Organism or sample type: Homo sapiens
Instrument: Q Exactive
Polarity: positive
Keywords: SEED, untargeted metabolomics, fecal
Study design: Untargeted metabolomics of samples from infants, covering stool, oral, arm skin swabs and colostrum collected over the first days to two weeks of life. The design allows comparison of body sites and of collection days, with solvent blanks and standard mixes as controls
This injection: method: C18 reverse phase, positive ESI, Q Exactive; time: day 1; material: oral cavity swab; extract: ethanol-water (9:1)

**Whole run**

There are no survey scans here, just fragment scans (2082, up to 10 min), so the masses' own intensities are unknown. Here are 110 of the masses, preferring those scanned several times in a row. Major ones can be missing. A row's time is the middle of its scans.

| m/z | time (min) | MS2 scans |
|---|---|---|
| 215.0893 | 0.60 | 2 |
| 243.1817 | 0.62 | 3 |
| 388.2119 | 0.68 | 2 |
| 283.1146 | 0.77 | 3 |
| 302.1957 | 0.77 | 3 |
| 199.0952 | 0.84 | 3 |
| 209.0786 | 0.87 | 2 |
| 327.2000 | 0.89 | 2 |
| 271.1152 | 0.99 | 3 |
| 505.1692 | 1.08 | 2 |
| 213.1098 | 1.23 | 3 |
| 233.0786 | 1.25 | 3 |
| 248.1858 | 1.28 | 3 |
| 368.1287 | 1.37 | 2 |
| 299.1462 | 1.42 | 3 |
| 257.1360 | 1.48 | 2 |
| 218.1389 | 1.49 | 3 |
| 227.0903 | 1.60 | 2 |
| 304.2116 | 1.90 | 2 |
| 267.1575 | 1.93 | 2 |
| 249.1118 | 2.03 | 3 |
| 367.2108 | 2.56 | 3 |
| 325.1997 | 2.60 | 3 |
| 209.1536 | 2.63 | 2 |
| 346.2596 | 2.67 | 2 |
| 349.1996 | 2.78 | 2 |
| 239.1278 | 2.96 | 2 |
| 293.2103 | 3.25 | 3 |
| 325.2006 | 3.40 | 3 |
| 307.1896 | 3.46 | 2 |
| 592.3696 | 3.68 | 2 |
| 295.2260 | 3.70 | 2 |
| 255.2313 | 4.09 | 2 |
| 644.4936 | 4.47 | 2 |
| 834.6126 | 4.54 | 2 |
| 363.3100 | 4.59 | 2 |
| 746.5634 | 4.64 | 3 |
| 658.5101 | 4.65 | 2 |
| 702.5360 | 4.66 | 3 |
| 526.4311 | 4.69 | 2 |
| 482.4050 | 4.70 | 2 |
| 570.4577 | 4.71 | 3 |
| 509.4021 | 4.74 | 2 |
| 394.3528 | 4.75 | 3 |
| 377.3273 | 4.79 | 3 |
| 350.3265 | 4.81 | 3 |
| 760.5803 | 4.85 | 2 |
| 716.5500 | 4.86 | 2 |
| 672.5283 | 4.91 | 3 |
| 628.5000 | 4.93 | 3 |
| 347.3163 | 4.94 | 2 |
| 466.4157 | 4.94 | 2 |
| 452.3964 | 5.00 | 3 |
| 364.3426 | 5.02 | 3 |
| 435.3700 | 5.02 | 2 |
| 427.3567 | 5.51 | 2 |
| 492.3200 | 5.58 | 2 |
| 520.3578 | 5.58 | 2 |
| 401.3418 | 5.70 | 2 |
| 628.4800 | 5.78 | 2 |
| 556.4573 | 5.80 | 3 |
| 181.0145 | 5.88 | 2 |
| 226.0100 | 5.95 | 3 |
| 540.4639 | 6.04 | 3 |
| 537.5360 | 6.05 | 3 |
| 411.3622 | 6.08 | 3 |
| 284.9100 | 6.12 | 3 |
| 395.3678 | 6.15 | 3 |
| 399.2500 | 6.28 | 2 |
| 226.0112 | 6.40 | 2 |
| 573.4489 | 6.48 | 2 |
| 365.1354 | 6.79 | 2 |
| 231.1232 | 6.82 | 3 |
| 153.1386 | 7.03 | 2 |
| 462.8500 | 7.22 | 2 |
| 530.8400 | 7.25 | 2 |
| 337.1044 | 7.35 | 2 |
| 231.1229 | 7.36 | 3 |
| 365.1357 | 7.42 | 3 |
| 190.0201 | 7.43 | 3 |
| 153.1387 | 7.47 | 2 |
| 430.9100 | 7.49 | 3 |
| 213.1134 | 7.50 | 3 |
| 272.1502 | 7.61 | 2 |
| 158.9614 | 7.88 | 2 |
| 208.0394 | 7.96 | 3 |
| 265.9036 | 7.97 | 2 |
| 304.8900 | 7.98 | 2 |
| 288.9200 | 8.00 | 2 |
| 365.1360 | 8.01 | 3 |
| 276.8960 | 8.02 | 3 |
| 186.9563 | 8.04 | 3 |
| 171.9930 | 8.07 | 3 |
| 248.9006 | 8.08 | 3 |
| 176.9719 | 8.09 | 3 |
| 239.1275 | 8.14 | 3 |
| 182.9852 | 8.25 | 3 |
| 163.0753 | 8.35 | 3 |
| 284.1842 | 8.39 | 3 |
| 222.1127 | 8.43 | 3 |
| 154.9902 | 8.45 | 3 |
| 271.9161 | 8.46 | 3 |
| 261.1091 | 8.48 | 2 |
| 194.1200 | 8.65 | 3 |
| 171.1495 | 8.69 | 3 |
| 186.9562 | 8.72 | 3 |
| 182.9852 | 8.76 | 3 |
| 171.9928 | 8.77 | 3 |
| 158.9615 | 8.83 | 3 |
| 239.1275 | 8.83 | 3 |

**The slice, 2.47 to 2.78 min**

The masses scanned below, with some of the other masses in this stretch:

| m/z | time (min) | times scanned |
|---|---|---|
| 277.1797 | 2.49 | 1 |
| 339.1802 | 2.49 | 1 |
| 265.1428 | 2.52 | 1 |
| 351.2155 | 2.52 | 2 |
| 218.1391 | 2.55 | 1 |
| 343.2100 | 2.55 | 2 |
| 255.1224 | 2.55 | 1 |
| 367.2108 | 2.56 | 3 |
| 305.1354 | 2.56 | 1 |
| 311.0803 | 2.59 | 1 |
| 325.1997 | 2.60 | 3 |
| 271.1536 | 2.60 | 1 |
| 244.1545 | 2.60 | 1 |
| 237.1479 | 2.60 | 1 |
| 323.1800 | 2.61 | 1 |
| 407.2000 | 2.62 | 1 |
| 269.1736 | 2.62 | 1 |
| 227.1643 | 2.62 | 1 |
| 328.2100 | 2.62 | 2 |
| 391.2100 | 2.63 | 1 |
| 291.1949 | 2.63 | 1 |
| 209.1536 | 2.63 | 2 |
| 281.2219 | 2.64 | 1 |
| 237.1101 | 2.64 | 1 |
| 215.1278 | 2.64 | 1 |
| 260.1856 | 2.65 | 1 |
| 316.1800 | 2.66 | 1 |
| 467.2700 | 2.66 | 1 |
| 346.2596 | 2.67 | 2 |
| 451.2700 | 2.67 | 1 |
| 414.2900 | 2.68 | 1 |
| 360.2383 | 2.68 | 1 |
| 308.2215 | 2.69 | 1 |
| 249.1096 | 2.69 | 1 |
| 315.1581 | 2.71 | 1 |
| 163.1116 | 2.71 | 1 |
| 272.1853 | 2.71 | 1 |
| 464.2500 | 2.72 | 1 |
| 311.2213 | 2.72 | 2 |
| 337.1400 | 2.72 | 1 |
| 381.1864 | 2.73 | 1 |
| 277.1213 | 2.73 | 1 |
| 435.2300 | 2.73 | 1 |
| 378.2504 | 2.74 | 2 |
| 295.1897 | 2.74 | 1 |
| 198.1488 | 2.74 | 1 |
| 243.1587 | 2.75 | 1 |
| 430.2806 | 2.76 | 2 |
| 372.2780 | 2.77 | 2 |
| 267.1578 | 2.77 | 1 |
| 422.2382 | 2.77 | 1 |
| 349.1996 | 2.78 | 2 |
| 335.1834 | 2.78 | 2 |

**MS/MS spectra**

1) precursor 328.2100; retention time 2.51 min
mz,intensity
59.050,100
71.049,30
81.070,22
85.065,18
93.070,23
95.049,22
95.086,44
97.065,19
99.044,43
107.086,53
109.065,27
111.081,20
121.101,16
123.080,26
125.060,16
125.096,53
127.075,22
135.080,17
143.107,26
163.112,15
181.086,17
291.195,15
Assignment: Tentative composition C17H30NO5+. Another ion of the same compound would help confirm this.
Peak assignments: 59.050 C3H7O+; 71.049 C4H7O+; 81.070 C6H9+; 85.065 C5H9O+; 93.070 C7H9+; 95.049 C6H7O+; 95.086 C7H11+; 97.065 C6H9O+; 99.044 C5H7O2+; 107.086 C8H11+; 109.065 C7H9O+; 111.081 C7H11O+; 121.101 C9H13+; 123.080 C8H11O+; 125.060 C7H9O2+; 125.096 C8H13O+; 127.075 C7H11O2+; 135.080 C9H11O+; 143.107 C8H15O2+; 163.112 C11H15O+; 181.086 C10H13O3+

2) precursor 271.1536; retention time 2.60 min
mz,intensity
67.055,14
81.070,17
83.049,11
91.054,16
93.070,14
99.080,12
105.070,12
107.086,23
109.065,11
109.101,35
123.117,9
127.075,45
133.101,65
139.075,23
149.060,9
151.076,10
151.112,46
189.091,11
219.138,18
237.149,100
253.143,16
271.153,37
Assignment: Tentative composition C14H23O5+. This scan alone may not settle the call.
Peak assignments: 67.055 C5H7+; 81.070 C6H9+; 83.049 C5H7O+; 91.054 C7H7+; 93.070 C7H9+; 99.080 C6H11O+; 105.070 C8H9+; 107.086 C8H11+; 109.065 C7H9O+; 109.101 C8H13+; 123.117 C9H15+; 127.075 C7H11O2+; 133.101 C10H13+; 139.075 C8H11O2+; 149.060 C9H9O2+; 151.076 C9H11O2+; 151.112 C10H15O+; 189.091 C12H13O2+; 253.143 C14H21O4+; 271.153 C14H23O5+ (precursor)

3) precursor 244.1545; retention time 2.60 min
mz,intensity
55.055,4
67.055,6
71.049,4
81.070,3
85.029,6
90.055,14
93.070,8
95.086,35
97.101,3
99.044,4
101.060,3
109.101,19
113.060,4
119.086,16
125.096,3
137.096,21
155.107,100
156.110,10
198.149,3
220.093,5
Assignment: Composition C12H22NO4+; not identified further.
Peak assignments: 55.055 C4H7+; 67.055 C5H7+; 85.029 C4H5O2+; 90.055 C3H8NO2+; 93.070 C7H9+; 95.086 C7H11+; 109.101 C8H13+; 119.086 C9H11+; 137.096 C9H13O+; 155.107 C9H15O2+

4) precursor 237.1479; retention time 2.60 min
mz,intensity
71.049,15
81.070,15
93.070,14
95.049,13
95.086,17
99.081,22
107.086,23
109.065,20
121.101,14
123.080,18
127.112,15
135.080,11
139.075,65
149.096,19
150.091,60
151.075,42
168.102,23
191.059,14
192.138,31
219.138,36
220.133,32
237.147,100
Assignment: Likely formula C14H20O3 ([M+H]+, ion C14H21O3+).
Peak assignments: 71.049 C4H7O+; 81.070 C6H9+; 93.070 C7H9+; 95.049 C6H7O+; 95.086 C7H11+; 99.081 C6H11O+; 107.086 C8H11+; 109.065 C7H9O+; 121.101 C9H13+; 123.080 C8H11O+; 127.112 C8H15O+; 135.080 C9H11O+; 139.075 C8H11O2+; 149.096 C10H13O+; 151.075 C9H11O2+; 219.138 C14H19O2+; 237.147 C14H21O3+ (precursor)

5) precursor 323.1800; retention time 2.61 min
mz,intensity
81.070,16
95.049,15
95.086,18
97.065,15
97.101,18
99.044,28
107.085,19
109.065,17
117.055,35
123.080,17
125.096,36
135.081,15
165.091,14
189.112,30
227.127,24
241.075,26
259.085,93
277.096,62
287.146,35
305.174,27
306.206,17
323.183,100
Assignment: By mass alone: 117.055 C5H9O3+, 107.085 C8H11+, 97.101 C7H13+, 95.086 C7H11+, 81.070 C6H9+. No confident formula. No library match.

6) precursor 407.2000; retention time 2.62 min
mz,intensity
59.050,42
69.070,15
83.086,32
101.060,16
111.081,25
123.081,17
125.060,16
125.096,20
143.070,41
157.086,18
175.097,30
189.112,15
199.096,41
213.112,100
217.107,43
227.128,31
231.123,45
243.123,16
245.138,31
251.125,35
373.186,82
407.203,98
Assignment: By mass alone: 83.086 C6H11+, 69.070 C5H9+, 59.050 C3H7O+. No confident formula. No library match.

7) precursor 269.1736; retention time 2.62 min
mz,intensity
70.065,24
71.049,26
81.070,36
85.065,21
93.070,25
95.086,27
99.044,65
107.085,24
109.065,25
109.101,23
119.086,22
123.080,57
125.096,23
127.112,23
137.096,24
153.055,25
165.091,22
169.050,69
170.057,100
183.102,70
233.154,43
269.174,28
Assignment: Neutral losses: 2 H2O to 233.154. By mass alone: 119.086 C9H11+, 109.101 C8H13+, 107.085 C8H11+, 95.086 C7H11+, 93.070 C7H9+, 81.070 C6H9+, 70.065 C4H8N+. No confident formula. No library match.

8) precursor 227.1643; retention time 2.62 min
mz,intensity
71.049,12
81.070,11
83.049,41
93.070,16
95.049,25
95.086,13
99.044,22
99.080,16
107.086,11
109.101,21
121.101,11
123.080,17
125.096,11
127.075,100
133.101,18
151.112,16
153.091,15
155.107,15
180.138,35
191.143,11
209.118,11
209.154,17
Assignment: Likely formula C13H22O3 ([M+H]+, ion C13H23O3+).
Peak assignments: 71.049 C4H7O+; 81.070 C6H9+; 83.049 C5H7O+; 93.070 C7H9+; 95.049 C6H7O+; 95.086 C7H11+; 99.044 C5H7O2+; 99.080 C6H11O+; 107.086 C8H11+; 109.101 C8H13+; 121.101 C9H13+; 123.080 C8H11O+; 125.096 C8H13O+; 127.075 C7H11O2+; 133.101 C10H13+; 151.112 C10H15O+; 153.091 C9H13O2+; 155.107 C9H15O2+; 191.143 C13H19O+; 209.154 C13H21O2+

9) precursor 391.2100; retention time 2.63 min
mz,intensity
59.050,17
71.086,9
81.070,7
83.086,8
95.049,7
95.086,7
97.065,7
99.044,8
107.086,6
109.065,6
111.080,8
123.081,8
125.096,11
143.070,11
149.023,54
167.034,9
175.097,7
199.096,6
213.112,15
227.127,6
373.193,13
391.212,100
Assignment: Likely formula C22H30O6 ([M+H]+, ion C22H31O6+). This scan alone may not settle the call.
Peak assignments: 59.050 C3H7O+; 71.086 C5H11+; 81.070 C6H9+; 83.086 C6H11+; 95.049 C6H7O+; 95.086 C7H11+; 97.065 C6H9O+; 99.044 C5H7O2+; 107.086 C8H11+; 109.065 C7H9O+; 111.080 C7H11O+; 123.081 C8H11O+; 125.096 C8H13O+; 143.070 C7H11O3+; 149.023 C8H5O3+; 167.034 C8H7O4+; 175.097 C8H15O4+; 199.096 C10H15O4+; 213.112 C11H17O4+; 227.127 C12H19O4+; 391.212 C22H31O6+ (precursor)

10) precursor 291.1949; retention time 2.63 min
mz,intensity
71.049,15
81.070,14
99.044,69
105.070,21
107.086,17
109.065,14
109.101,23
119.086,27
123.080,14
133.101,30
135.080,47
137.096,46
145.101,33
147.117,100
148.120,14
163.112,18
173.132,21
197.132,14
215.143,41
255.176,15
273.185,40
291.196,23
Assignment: Composition C18H27O3+; not identified further.
Peak assignments: 71.049 C4H7O+; 81.070 C6H9+; 99.044 C5H7O2+; 105.070 C8H9+; 107.086 C8H11+; 109.065 C7H9O+; 109.101 C8H13+; 119.086 C9H11+; 123.080 C8H11O+; 133.101 C10H13+; 135.080 C9H11O+; 137.096 C9H13O+; 145.101 C11H13+; 147.117 C11H15+; 163.112 C11H15O+; 173.132 C13H17+; 197.132 C15H17+; 215.143 C15H19O+; 255.176 C18H23O+; 273.185 C18H25O2+; 291.196 C18H27O3+ (precursor)

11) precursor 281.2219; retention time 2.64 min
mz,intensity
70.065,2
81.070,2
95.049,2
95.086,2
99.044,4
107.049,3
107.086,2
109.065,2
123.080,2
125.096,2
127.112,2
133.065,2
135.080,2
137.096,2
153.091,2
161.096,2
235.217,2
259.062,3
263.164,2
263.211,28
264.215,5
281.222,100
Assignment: Likely formula C16H28N2O2 ([M+H]+, ion C16H29N2O2+).
Peak assignments: 70.065 C4H8N+; 81.070 C6H9+; 95.049 C6H7O+; 95.086 C7H11+; 99.044 C5H7O2+; 107.049 C7H7O+; 107.086 C8H11+; 109.065 C7H9O+; 123.080 C8H11O+; 125.096 C8H13O+; 127.112 C8H15O+; 133.065 C9H9O+; 135.080 C9H11O+; 137.096 C9H13O+; 153.091 C9H13O2+; 235.217 C15H27N2+; 263.211 C16H27N2O+; 281.222 C16H29N2O2+ (precursor)

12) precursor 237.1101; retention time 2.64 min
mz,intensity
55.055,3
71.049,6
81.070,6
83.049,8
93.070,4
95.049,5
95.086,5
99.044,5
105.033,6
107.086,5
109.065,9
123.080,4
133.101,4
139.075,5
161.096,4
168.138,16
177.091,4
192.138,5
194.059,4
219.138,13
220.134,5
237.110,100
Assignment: Composition C11H18NaO4+; not identified further. Another ion of the same compound would help confirm this.
Peak assignments: 55.055 C4H7+; 71.049 C4H7O+; 81.070 C6H9+; 83.049 C5H7O+; 93.070 C7H9+; 95.049 C6H7O+; 95.086 C7H11+; 99.044 C5H7O2+; 105.033 C7H5O+; 107.086 C8H11+; 109.065 C7H9O+; 123.080 C8H11O+; 133.101 C10H13+; 139.075 C8H11O2+; 161.096 C11H13O+; 177.091 C11H13O2+; 237.110 C11H18NaO4+ (precursor)

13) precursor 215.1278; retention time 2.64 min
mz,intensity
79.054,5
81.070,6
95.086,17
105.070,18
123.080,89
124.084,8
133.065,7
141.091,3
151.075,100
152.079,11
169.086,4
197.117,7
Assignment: Likely formula C11H18O4 ([M+H]+, ion C11H19O4+).
Peak assignments: 79.054 C6H7+; 81.070 C6H9+; 95.086 C7H11+; 105.070 C8H9+; 123.080 C8H11O+; 133.065 C9H9O+; 151.075 C9H11O2+; 169.086 C9H13O3+; 197.117 C11H17O3+
Candidates for C11H18O4 [M+H]+, with the chance of each: 0.11 COC(=O)CCC=CCCCC(=O)OC (in silico); 0.09 dimethyl 2-(4-methylpent-4-enyl)propanedioate, C=C(C)CCCC(C(=O)OC)C(=O)OC; 0.04 dimethyl (Z)-3-methyloct-2-enedioate, COC(=O)C=C(C)CCCCC(=O)OC; 0.76 something else

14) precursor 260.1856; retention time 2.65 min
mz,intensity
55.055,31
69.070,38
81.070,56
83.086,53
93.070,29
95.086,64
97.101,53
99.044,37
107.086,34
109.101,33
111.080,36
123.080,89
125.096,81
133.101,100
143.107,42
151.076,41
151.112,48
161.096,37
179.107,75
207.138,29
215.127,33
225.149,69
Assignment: Likely formula C13H22O4 ([M+NH4]+, ion C13H26NO4+).
Peak assignments: 55.055 C4H7+; 69.070 C5H9+; 81.070 C6H9+; 83.086 C6H11+; 93.070 C7H9+; 95.086 C7H11+; 97.101 C7H13+; 99.044 C5H7O2+; 107.086 C8H11+; 109.101 C8H13+; 111.080 C7H11O+; 123.080 C8H11O+; 125.096 C8H13O+; 133.101 C10H13+; 143.107 C8H15O2+; 151.112 C10H15O+; 161.096 C11H13O+; 179.107 C11H15O2+; 207.138 C13H19O2+; 215.127 C11H19O4+; 225.149 C13H21O3+

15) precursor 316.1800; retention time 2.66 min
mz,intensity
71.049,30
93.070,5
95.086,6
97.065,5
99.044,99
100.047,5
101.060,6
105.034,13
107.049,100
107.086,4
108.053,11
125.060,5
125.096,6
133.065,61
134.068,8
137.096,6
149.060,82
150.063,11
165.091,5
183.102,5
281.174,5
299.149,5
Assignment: By mass alone: 95.086 C7H11+, 93.070 C7H9+. No confident formula. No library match.

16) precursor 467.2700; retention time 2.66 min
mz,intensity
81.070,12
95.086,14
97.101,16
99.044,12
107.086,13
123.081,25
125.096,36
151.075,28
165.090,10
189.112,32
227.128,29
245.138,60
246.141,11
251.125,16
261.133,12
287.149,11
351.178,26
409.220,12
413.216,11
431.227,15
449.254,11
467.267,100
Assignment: By mass alone: 107.086 C8H11+, 97.101 C7H13+, 95.086 C7H11+, 81.070 C6H9+. No confident formula. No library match.

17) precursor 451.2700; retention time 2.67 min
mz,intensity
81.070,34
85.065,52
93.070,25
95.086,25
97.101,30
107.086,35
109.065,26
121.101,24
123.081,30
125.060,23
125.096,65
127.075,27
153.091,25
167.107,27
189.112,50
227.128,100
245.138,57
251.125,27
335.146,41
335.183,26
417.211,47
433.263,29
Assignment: By mass alone: 121.101 C9H13+, 107.086 C8H11+, 97.101 C7H13+, 95.086 C7H11+, 93.070 C7H9+, 81.070 C6H9+. No confident formula. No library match.

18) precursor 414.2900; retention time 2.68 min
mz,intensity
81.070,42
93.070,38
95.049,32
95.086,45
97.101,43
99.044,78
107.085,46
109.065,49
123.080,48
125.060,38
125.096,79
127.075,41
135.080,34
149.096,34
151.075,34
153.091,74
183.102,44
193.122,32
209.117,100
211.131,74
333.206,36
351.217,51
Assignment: By mass alone: 107.085 C8H11+, 97.101 C7H13+, 95.086 C7H11+, 93.070 C7H9+, 81.070 C6H9+. No confident formula. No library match.

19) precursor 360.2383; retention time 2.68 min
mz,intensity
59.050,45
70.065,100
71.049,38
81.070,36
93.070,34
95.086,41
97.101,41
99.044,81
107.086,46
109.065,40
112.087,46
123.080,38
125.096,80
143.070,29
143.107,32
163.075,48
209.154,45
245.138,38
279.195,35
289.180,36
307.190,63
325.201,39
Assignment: Composition C18H34NO6+; not identified further.
Peak assignments: 59.050 C3H7O+; 71.049 C4H7O+; 81.070 C6H9+; 93.070 C7H9+; 95.086 C7H11+; 97.101 C7H13+; 99.044 C5H7O2+; 107.086 C8H11+; 109.065 C7H9O+; 123.080 C8H11O+; 125.096 C8H13O+; 143.070 C7H11O3+; 143.107 C8H15O2+; 163.075 C10H11O2+; 209.154 C13H21O2+; 245.138 C12H21O5+; 279.195 C17H27O3+; 289.180 C18H25O3+; 307.190 C18H27O4+; 325.201 C18H29O5+

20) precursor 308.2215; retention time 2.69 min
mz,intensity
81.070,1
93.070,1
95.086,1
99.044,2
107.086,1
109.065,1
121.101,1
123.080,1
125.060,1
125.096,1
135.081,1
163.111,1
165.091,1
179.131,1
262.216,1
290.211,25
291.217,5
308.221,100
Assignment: Composition C18H30NO3+; not identified further.
Peak assignments: 99.044 C5H7O2+; 107.086 C8H11+; 123.080 C8H11O+; 262.216 C17H28NO+; 290.211 C18H28NO2+; 308.221 C18H30NO3+ (precursor)

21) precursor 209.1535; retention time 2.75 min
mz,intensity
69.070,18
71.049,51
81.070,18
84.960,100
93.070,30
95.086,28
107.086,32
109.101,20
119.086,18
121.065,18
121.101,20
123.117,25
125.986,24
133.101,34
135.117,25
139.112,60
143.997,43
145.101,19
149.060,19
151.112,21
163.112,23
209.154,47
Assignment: Comes out with scan 8, and the two masses fit one molecule, C13H22O3, as [M+H]+ there and [M+H-H2O]+ here. The ion is then C13H21O2+.
Peak assignments: 69.070 C5H9+; 71.049 C4H7O+; 81.070 C6H9+; 93.070 C7H9+; 95.086 C7H11+; 107.086 C8H11+; 109.101 C8H13+; 119.086 C9H11+; 121.065 C8H9O+; 121.101 C9H13+; 123.117 C9H15+; 133.101 C10H13+; 135.117 C10H15+; 139.112 C9H15O+; 145.101 C11H13+; 151.112 C10H15O+; 163.112 C11H15O+; 209.154 C13H21O2+ (precursor)

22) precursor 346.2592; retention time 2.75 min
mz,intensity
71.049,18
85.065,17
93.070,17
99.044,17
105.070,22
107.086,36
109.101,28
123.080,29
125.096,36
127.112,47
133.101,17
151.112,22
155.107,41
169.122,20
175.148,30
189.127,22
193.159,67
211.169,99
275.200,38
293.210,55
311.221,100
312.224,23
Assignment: Likely formula C18H32O5 ([M+NH4]+, ion C18H36NO5+).
Peak assignments: 71.049 C4H7O+; 85.065 C5H9O+; 93.070 C7H9+; 99.044 C5H7O2+; 105.070 C8H9+; 107.086 C8H11+; 109.101 C8H13+; 123.080 C8H11O+; 125.096 C8H13O+; 127.112 C8H15O+; 133.101 C10H13+; 151.112 C10H15O+; 155.107 C9H15O2+; 169.122 C10H17O2+; 175.148 C13H19+; 189.127 C13H17O+; 211.169 C13H23O2+; 275.200 C18H27O2+; 293.210 C18H29O3+; 311.221 C18H31O4+

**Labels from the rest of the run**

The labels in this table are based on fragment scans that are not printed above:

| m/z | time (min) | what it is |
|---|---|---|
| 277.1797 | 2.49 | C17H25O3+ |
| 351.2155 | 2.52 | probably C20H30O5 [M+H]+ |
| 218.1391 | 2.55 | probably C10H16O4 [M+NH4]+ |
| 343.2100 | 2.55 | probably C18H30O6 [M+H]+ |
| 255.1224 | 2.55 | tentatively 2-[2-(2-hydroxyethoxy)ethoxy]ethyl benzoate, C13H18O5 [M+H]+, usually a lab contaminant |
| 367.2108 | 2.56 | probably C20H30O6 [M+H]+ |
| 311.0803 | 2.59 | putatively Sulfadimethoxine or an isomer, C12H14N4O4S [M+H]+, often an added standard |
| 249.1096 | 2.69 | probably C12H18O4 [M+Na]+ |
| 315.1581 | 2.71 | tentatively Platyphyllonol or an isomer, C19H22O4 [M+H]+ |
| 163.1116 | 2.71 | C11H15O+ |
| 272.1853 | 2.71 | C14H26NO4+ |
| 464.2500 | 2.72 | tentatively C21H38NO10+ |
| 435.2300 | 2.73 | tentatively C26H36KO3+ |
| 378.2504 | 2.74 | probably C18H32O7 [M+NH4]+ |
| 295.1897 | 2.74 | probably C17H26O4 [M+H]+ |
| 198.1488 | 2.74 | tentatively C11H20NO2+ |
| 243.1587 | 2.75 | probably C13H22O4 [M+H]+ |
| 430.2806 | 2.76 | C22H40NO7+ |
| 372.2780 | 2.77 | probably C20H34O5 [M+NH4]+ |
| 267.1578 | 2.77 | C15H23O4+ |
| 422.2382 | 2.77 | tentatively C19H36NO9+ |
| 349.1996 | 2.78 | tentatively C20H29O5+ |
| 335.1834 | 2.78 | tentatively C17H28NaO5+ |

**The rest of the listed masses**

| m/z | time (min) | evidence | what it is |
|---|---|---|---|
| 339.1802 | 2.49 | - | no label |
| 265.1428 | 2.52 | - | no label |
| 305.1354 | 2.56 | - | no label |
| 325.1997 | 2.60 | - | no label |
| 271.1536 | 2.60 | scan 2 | tentatively C14H23O5+ |
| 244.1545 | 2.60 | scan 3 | C12H22NO4+ |
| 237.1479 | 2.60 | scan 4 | probably C14H20O3 [M+H]+ |
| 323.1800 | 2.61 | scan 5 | no label |
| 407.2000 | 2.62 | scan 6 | no label |
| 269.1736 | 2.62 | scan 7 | no label |
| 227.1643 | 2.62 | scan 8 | probably C13H22O3 [M+H]+ |
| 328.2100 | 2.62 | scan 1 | tentatively C17H30NO5+ |
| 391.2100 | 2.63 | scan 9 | probably C22H30O6 [M+H]+ |
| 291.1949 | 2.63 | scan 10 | C18H27O3+ |
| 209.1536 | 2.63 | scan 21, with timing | probably [M+H-H2O]+ of the molecule that gives 227.1643 (C13H22O3) |
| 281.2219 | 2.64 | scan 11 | probably C16H28N2O2 [M+H]+ |
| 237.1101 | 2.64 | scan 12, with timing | probably [M+Na]+ of the molecule that gives 215.1278 (C11H18O4) |
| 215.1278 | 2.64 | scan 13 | probably C11H18O4 [M+H]+ |
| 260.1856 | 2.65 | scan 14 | probably C13H22O4 [M+NH4]+ |
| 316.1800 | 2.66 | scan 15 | no label |
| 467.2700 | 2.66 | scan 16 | no label |
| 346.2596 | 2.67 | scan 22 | probably C18H32O5 [M+NH4]+ |
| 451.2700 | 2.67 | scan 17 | no label |
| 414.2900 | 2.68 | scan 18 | no label |
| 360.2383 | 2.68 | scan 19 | C18H34NO6+ |
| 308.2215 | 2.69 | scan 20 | C18H30NO3+ |
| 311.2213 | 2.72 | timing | probably [M+H-H2O]+ of the molecule that gives 346.2596 (C18H32O5) |
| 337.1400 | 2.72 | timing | probably [M+Na]+ of the molecule that gives 315.1581 (tentatively Platyphyllonol or an isomer) |
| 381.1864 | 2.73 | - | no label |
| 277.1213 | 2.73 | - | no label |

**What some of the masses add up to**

- At 2.62 min, 2 masses probably come from one molecule, C13H22O3: 227.1643 [M+H]+ and 209.1536 [M+H-H2O]+.
- At 2.64 min, 2 masses probably come from one molecule, C11H18O4: 215.1278 [M+H]+ and 237.1101 [M+Na]+.
- At 2.67 min, 2 masses probably come from one molecule, C18H32O5: 346.2596 [M+NH4]+ and 311.2213 [M+H-H2O]+.
- At 2.71 min, 2 masses probably come from one molecule, tentatively Platyphyllonol or an isomer (C19H22O4): 315.1581 [M+H]+ and 337.1400 [M+Na]+.